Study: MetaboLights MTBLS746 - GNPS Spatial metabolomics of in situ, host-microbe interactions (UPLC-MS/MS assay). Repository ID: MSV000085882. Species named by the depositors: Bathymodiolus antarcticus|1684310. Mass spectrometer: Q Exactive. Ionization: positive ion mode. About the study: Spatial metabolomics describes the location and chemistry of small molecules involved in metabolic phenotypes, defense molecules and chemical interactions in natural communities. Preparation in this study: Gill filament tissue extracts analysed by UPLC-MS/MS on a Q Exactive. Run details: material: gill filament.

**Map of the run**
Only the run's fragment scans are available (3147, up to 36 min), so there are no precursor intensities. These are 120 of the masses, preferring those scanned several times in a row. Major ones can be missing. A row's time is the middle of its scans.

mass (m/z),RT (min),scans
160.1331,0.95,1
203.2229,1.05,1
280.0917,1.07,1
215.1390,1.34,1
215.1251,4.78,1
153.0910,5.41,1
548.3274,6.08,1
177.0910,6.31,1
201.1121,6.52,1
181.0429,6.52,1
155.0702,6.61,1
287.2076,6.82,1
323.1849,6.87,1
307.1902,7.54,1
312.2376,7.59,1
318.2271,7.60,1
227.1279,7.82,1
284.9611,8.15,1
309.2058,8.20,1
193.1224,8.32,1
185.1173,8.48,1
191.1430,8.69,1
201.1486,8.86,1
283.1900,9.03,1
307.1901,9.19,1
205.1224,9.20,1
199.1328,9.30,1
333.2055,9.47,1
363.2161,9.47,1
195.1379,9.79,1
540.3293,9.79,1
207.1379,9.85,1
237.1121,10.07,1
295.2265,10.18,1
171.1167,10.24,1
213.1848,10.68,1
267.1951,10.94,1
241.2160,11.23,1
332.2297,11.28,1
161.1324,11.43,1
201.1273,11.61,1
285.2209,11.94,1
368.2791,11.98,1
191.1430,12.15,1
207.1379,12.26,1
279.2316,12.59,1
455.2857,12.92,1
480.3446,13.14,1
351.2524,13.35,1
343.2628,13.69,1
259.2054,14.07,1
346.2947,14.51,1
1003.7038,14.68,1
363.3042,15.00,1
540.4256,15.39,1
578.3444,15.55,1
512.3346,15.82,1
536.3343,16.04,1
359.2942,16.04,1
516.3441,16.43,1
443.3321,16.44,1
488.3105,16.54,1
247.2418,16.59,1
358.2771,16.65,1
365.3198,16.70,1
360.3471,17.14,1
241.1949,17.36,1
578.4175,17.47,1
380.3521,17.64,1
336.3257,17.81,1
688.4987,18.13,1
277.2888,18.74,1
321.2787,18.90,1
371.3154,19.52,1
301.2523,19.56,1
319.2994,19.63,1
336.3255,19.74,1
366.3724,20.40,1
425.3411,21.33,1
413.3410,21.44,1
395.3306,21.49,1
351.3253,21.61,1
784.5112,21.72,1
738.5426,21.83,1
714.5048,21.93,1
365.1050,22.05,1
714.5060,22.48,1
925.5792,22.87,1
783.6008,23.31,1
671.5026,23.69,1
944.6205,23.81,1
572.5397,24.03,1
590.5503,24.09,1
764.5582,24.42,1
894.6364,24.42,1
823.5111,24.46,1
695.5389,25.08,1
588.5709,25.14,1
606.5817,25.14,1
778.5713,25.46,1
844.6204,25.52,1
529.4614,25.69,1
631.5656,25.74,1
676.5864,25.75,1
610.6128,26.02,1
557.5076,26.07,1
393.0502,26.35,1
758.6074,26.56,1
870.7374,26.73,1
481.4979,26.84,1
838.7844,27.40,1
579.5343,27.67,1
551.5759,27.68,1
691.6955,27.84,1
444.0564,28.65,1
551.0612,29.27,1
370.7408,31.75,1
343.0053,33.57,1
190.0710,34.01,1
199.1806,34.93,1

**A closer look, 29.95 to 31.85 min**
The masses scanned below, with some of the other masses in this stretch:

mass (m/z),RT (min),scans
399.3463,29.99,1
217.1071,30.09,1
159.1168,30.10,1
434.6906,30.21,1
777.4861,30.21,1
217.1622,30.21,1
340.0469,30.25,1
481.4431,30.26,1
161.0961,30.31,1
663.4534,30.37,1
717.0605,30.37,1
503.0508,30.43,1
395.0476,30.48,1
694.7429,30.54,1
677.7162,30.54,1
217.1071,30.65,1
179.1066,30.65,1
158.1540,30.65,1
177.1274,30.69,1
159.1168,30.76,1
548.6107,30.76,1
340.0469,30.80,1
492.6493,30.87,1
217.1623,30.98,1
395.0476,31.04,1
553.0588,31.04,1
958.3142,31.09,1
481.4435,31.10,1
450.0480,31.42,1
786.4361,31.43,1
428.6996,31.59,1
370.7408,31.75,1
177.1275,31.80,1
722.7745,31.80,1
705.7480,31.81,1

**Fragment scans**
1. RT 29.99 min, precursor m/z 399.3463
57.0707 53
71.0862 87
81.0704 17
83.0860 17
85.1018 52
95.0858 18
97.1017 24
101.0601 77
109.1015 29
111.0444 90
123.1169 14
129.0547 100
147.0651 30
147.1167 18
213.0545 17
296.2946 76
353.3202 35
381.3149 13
C24H47O4+; most likely C24H46O4 as [M+H]+. No structure assigned.
Structure candidates for C24H46O4 [M+H]+, most likely first: 16% bis(7-methyloctyl) hexanedioate, CC(C)CCCCCCOC(=O)CCCCC(=O)OCCCCCCC(C)C; 3% dinonyl hexanedioate, CCCCCCCCCOC(=O)CCCCC(=O)OCCCCCCCCC; 81% other
Peaks: 147.1167: C11H15+; 147.0651: C6H11O4+; 129.0547: C6H9O3+; 123.1169: C9H15+; 111.0444: C6H7O2+; 109.1015: C8H13+; 101.0601: C5H9O2+; 97.1017: C7H13+; 95.0858: C7H11+; 85.1018: C6H13+; 83.0860: C6H11+; 81.0704: C6H9+; 71.0862: C5H11+; 57.0707: C4H9+

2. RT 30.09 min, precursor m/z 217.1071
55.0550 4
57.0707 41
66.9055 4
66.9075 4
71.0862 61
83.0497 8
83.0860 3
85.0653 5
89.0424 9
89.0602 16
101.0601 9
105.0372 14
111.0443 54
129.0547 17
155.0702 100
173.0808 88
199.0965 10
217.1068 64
Ion formula C10H17O5+; adduct and structure open.
Peaks: 217.1068: precursor; 199.0965: C10H15O4+ loss of H2O; 173.0808: C8H13O4+ loss of C2H4O; 155.0702: C8H11O3+ loss of C2H6O2; 129.0547: C6H9O3+ loss of C4H8O2; 111.0443: C6H7O2+ loss of C4H10O3; 101.0601: C5H9O2+ loss of C5H8O3; 89.0602: C4H9O2+ loss of C6H8O3; 85.0653: C5H9O+ loss of C5H8O4; 83.0497: C5H7O+ loss of C5H10O4; 71.0862: C5H11+ loss of C5H6O5; 57.0707: C4H9+ loss of C6H8O5; 55.0550: C4H7+ loss of C6H10O5

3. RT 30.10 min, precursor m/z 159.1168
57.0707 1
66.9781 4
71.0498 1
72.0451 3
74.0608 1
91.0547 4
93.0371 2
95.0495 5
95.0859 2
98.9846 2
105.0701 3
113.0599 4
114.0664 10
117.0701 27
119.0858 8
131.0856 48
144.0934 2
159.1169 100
Ion formula C12H15+; adduct and structure open.
Peaks: 159.1169: precursor; 131.0856: C10H11+ loss of C2H4; 119.0858: C9H11+ loss of C3H4; 117.0701: C9H9+ loss of C3H6; 105.0701: C8H9+ loss of C4H6; 95.0859: C7H11+ loss of C5H4; 91.0547: C7H7+ loss of C5H8

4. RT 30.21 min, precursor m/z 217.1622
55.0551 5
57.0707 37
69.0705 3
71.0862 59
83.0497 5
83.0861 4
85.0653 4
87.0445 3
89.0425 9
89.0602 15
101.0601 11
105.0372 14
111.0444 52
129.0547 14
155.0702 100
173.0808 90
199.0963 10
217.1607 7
Low-mass fragments fit 71.0862 C5H11+.

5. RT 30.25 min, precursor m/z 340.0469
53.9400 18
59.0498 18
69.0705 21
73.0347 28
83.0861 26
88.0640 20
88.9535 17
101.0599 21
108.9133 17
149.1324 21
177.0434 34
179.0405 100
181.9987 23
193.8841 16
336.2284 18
Low-mass fragments fit 101.0599 C5H9O2+, 83.0861 C6H11+, 69.0705 C5H9+, 59.0498 C3H7O+.

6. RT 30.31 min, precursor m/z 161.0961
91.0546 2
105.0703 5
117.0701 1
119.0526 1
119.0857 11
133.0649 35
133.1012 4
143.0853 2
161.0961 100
Ion formula C11H13O+; adduct and structure open.
Peaks: 161.0961: precursor; 143.0853: C11H11+ loss of H2O; 133.1012: C10H13+ loss of CO; 133.0649: C9H9O+ loss of C2H4; 119.0857: C9H11+ loss of C2H2O; 105.0703: C8H9+ loss of C3H4O; 91.0546: C7H7+ loss of C4H6O

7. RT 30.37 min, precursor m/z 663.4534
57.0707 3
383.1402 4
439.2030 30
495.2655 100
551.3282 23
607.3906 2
Neutral formula C42H63O4P ([M+H]+); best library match Tris(2,4-di-tert-butylphenyl)phosphate, SMILES CC(C)(C)c1ccc(OP(=O)(Oc2ccc(C(C)(C)C)cc2C(C)(C)C)Oc2ccc(C(C)(C)C)cc2C(C)(C)C)c(C(C)(C)C)c1.
Peaks: 607.3906: C38H56O4P+ loss of C4H8; 551.3282: C34H48O4P+ loss of C8H16; 495.2655: C30H40O4P+ loss of C12H24; 439.2030: C26H32O4P+

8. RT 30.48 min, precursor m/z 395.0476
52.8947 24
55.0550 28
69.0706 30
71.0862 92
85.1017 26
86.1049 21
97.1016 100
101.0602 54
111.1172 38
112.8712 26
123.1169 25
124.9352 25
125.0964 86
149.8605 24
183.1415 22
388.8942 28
Low-mass fragments fit 125.0964 C8H13O+, 123.1169 C9H15+, 111.1172 C8H15+, 101.0602 C5H9O2+, 97.1016 C7H13+, 85.1017 C6H13+, 71.0862 C5H11+.

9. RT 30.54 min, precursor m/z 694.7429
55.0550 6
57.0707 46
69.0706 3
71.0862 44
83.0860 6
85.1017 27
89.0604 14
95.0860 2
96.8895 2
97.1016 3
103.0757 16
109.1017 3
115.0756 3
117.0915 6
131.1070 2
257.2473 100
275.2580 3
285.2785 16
C46H96NO2+; most likely C46H92O2 as [M+NH4]+. No structure assigned. Likely class: Fatty Acyls.
Structure candidates for C46H92O2 [M+NH4]+, most likely first: 7% CCCCCCCCCCCCCCCC(=O)OCC(CCCCCCCCCCCCCC)CCCCCCCCCCCCCC (in silico); 7% Triacontyl palmitate, CCCCCCCCCCCCCCCCCCCCCCCCCCCCCCOC(=O)CCCCCCCCCCCCCCC; 86% other
Peaks: 257.2473: C16H33O2+; 117.0915: C6H13O2+; 103.0757: C5H11O2+; 85.1017: C6H13+; 83.0860: C6H11+; 71.0862: C5H11+; 57.0707: C4H9+; 55.0550: C4H7+

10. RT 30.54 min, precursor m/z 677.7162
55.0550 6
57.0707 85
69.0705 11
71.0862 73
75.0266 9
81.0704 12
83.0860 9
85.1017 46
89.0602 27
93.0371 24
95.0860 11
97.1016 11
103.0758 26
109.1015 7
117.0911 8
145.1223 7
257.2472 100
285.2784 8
Appears at about the same time as scan 9, and together they fit one molecule, C46H92O2, as [M+NH4]+ there and [M+H]+ here. So this ion is probably C46H93O2+.
Peaks: 257.2472: C16H33O2+; 145.1223: C8H17O2+; 117.0911: C6H13O2+; 109.1015: C8H13+; 103.0758: C5H11O2+; 97.1016: C7H13+; 95.0860: C7H11+; 85.1017: C6H13+; 83.0860: C6H11+; 81.0704: C6H9+; 71.0862: C5H11+; 69.0705: C5H9+; 57.0707: C4H9+; 55.0550: C4H7+

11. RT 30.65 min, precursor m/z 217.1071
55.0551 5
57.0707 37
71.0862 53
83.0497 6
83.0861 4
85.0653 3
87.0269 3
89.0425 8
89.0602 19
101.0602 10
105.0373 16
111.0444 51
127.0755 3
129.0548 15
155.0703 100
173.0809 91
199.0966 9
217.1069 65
Ion formula C10H17O5+; adduct and structure open.
Peaks: 217.1069: precursor; 199.0966: C10H15O4+ loss of H2O; 173.0809: C8H13O4+ loss of C2H4O; 155.0703: C8H11O3+ loss of C2H6O2; 129.0548: C6H9O3+ loss of C4H8O2; 111.0444: C6H7O2+ loss of C4H10O3; 101.0602: C5H9O2+ loss of C5H8O3; 89.0602: C4H9O2+ loss of C6H8O3; 83.0497: C5H7O+ loss of C5H10O4; 71.0862: C5H11+ loss of C5H6O5; 57.0707: C4H9+ loss of C6H8O5; 55.0551: C4H7+ loss of C6H10O5

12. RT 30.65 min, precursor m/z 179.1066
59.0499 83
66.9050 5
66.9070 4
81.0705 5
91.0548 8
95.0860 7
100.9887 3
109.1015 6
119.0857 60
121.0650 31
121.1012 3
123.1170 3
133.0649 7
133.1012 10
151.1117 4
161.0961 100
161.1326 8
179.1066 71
C11H15O2+; most likely C11H14O2 as [M+H]+. No structure assigned.
Structure candidates for C11H14O2 [M+H]+, most likely first: 31% 1-[4-(2-hydroxypropan-2-yl)phenyl]ethanone, CC(=O)c1ccc(C(C)(C)O)cc1; 8% 1-[3-(2-hydroxypropan-2-yl)phenyl]ethanone, CC(=O)c1cccc(C(C)(C)O)c1; 61% other
Peaks: 179.1066: precursor; 161.0961: C11H13O+ loss of H2O; 133.1012: C10H13+ loss of CH2O2; 133.0649: C9H9O+ loss of C2H6O; 121.0650: C8H9O+ loss of C3H6O; 119.0857: C9H11+ loss of C2H4O2; 109.1015: C8H13+ loss of C3H2O2; 95.0860: C7H11+ loss of C4H4O2; 91.0548: C7H7+ loss of C4H8O2; 81.0705: C6H9+ loss of C5H6O2; 59.0499: C3H7O+ loss of C8H8O

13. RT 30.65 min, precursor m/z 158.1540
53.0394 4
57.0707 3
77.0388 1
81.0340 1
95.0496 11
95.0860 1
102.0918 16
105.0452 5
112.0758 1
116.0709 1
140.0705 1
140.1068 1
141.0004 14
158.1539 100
C9H20NO+; most likely C9H19NO as [M+H]+. No structure assigned.

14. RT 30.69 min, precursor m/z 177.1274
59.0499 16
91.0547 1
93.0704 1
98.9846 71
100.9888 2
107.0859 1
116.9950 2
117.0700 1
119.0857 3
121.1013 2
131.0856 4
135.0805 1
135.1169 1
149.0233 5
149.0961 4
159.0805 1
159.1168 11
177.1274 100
Ion formula C12H17O+; adduct and structure open.

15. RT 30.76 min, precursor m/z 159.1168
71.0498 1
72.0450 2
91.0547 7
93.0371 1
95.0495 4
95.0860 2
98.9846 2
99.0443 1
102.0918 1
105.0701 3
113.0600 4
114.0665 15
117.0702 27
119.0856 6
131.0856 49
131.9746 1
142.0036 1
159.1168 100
Ion formula C12H15+; adduct and structure open.
Peaks: 159.1168: precursor; 131.0856: C10H11+ loss of C2H4; 119.0856: C9H11+ loss of C3H4; 117.0702: C9H9+ loss of C3H6; 105.0701: C8H9+ loss of C4H6; 95.0860: C7H11+ loss of C5H4; 91.0547: C7H7+ loss of C5H8

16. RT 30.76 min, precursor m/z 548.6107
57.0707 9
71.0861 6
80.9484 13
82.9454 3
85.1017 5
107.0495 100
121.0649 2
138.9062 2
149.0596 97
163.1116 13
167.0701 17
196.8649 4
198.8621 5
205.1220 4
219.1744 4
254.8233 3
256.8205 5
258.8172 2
Low-mass fragments fit 107.0495 C7H7O+, 71.0861 C5H11+.

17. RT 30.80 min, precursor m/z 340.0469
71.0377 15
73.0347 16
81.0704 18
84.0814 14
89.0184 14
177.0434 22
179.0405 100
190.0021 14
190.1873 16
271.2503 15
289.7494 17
Low-mass fragments fit 84.0814 C5H10N+, 81.0704 C6H9+.

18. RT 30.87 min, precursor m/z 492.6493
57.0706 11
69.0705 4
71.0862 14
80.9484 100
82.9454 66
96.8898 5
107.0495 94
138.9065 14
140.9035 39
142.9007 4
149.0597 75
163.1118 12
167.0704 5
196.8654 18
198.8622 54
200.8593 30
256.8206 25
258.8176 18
Low-mass fragments fit 163.1118 C11H15O+, 107.0495 C7H7O+, 71.0862 C5H11+.

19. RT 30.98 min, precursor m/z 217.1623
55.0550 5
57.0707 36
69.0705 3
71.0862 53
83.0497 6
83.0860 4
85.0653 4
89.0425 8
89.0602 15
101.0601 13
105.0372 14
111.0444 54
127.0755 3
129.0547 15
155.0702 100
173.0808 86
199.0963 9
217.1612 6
Low-mass fragments fit 71.0862 C5H11+.

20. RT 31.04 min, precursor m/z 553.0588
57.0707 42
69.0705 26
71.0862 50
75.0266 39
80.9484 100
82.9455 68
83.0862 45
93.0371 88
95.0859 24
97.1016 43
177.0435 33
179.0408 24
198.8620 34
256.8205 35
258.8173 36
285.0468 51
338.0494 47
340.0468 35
Low-mass fragments fit 97.1016 C7H13+, 95.0859 C7H11+, 83.0862 C6H11+, 71.0862 C5H11+, 69.0705 C5H9+.

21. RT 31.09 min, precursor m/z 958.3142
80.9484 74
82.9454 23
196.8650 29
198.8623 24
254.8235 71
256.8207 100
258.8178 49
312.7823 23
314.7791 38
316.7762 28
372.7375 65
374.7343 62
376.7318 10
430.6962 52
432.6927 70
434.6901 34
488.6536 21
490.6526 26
No confident match or formula.

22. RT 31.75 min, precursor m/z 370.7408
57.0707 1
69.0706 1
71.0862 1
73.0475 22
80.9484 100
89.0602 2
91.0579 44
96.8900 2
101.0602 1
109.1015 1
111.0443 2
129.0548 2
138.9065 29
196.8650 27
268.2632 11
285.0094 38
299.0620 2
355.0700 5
Probably not a sample metabolite as such: salt cluster ion, Cl6Na7+.

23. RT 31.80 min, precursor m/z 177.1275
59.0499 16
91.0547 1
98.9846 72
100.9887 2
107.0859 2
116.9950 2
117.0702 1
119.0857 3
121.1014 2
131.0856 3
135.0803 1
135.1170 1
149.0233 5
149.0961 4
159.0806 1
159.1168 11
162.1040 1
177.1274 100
Ion formula C12H17O+; adduct and structure open.

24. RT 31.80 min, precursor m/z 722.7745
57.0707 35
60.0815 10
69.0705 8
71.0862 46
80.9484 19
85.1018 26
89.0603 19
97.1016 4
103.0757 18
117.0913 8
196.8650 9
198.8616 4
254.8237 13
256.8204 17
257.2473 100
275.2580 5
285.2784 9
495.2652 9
C48H100NO2+; most likely C48H96O2 as [M+NH4]+. No structure assigned.
Peaks: 257.2473: C16H33O2+; 117.0913: C6H13O2+; 103.0757: C5H11O2+; 85.1018: C6H13+; 71.0862: C5H11+; 69.0705: C5H9+; 57.0707: C4H9+

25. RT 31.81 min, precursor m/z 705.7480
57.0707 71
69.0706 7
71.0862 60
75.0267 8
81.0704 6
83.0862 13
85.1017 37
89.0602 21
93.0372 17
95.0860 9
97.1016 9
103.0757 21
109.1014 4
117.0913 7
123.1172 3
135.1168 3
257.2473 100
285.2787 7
Comes out with scan 24, and together they fit one molecule, C48H96O2, as [M+NH4]+ there and [M+H]+ here. That would make the ion C48H97O2+.
Peaks: 285.2787: C18H37O2+; 257.2473: C16H33O2+; 117.0913: C6H13O2+; 103.0757: C5H11O2+; 97.1016: C7H13+; 95.0860: C7H11+; 85.1017: C6H13+; 83.0862: C6H11+; 81.0704: C6H9+; 71.0862: C5H11+; 69.0706: C5H9+; 57.0707: C4H9+

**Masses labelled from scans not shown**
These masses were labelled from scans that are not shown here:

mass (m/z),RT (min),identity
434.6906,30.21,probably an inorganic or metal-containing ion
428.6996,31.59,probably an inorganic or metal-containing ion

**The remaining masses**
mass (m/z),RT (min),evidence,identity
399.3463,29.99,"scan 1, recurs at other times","probably C24H46O4 [M+H]+ (perhaps background, or a peak's tail)"
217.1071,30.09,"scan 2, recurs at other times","C10H17O5+ (perhaps background, or a peak's tail)"
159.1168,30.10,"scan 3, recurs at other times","C12H15+ (perhaps background, or a peak's tail)"
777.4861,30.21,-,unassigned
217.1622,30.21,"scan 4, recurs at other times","unassigned (perhaps background, or a peak's tail)"
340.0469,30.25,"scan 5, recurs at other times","unassigned (perhaps background, or a peak's tail)"
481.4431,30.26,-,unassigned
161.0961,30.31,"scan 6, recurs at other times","C11H13O+ (perhaps background, or a peak's tail)"
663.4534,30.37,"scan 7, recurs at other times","putatively Tris(2,4-di-tert-butylphenyl)phosphate, C42H63O4P [M+H]+, usually a lab contaminant (perhaps background, or a peak's tail)"
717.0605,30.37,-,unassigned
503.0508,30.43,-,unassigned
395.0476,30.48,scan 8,unassigned
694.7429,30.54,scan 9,probably C46H92O2 [M+NH4]+
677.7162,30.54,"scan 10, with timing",probably [M+H]+ of the molecule that gives 694.7429 (C46H92O2)
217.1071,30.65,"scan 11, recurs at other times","C10H17O5+ (perhaps background, or a peak's tail)"
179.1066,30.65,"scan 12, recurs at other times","probably C11H14O2 [M+H]+ (perhaps background, or a peak's tail)"
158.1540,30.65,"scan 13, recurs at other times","probably C9H19NO [M+H]+ (perhaps background, or a peak's tail)"
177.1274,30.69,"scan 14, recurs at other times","probably C12H17O+ (perhaps background, or a peak's tail)"
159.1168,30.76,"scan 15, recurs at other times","C12H15+ (perhaps background, or a peak's tail)"
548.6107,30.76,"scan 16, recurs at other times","unassigned (perhaps background, or a peak's tail)"
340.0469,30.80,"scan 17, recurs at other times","unassigned (perhaps background, or a peak's tail)"
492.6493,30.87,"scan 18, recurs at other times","unassigned (perhaps background, or a peak's tail)"
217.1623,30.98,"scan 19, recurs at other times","unassigned (perhaps background, or a peak's tail)"
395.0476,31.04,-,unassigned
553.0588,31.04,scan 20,unassigned
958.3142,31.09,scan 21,unassigned
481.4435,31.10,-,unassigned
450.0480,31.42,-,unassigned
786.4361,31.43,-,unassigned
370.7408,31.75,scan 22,probably a salt cluster ion
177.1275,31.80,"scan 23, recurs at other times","probably C12H17O+ (perhaps background, or a peak's tail)"
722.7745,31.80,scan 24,probably C48H96O2 [M+NH4]+
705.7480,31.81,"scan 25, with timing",probably [M+H]+ of the molecule that gives 722.7745 (C48H96O2)

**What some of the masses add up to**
- At 30.54 min, 2 masses probably come from one molecule, C46H92O2: 694.7429 [M+NH4]+ and 677.7162 [M+H]+.
- At 31.80 min, 2 masses probably come from one molecule, C48H96O2: 722.7745 [M+NH4]+ and 705.7480 [M+H]+.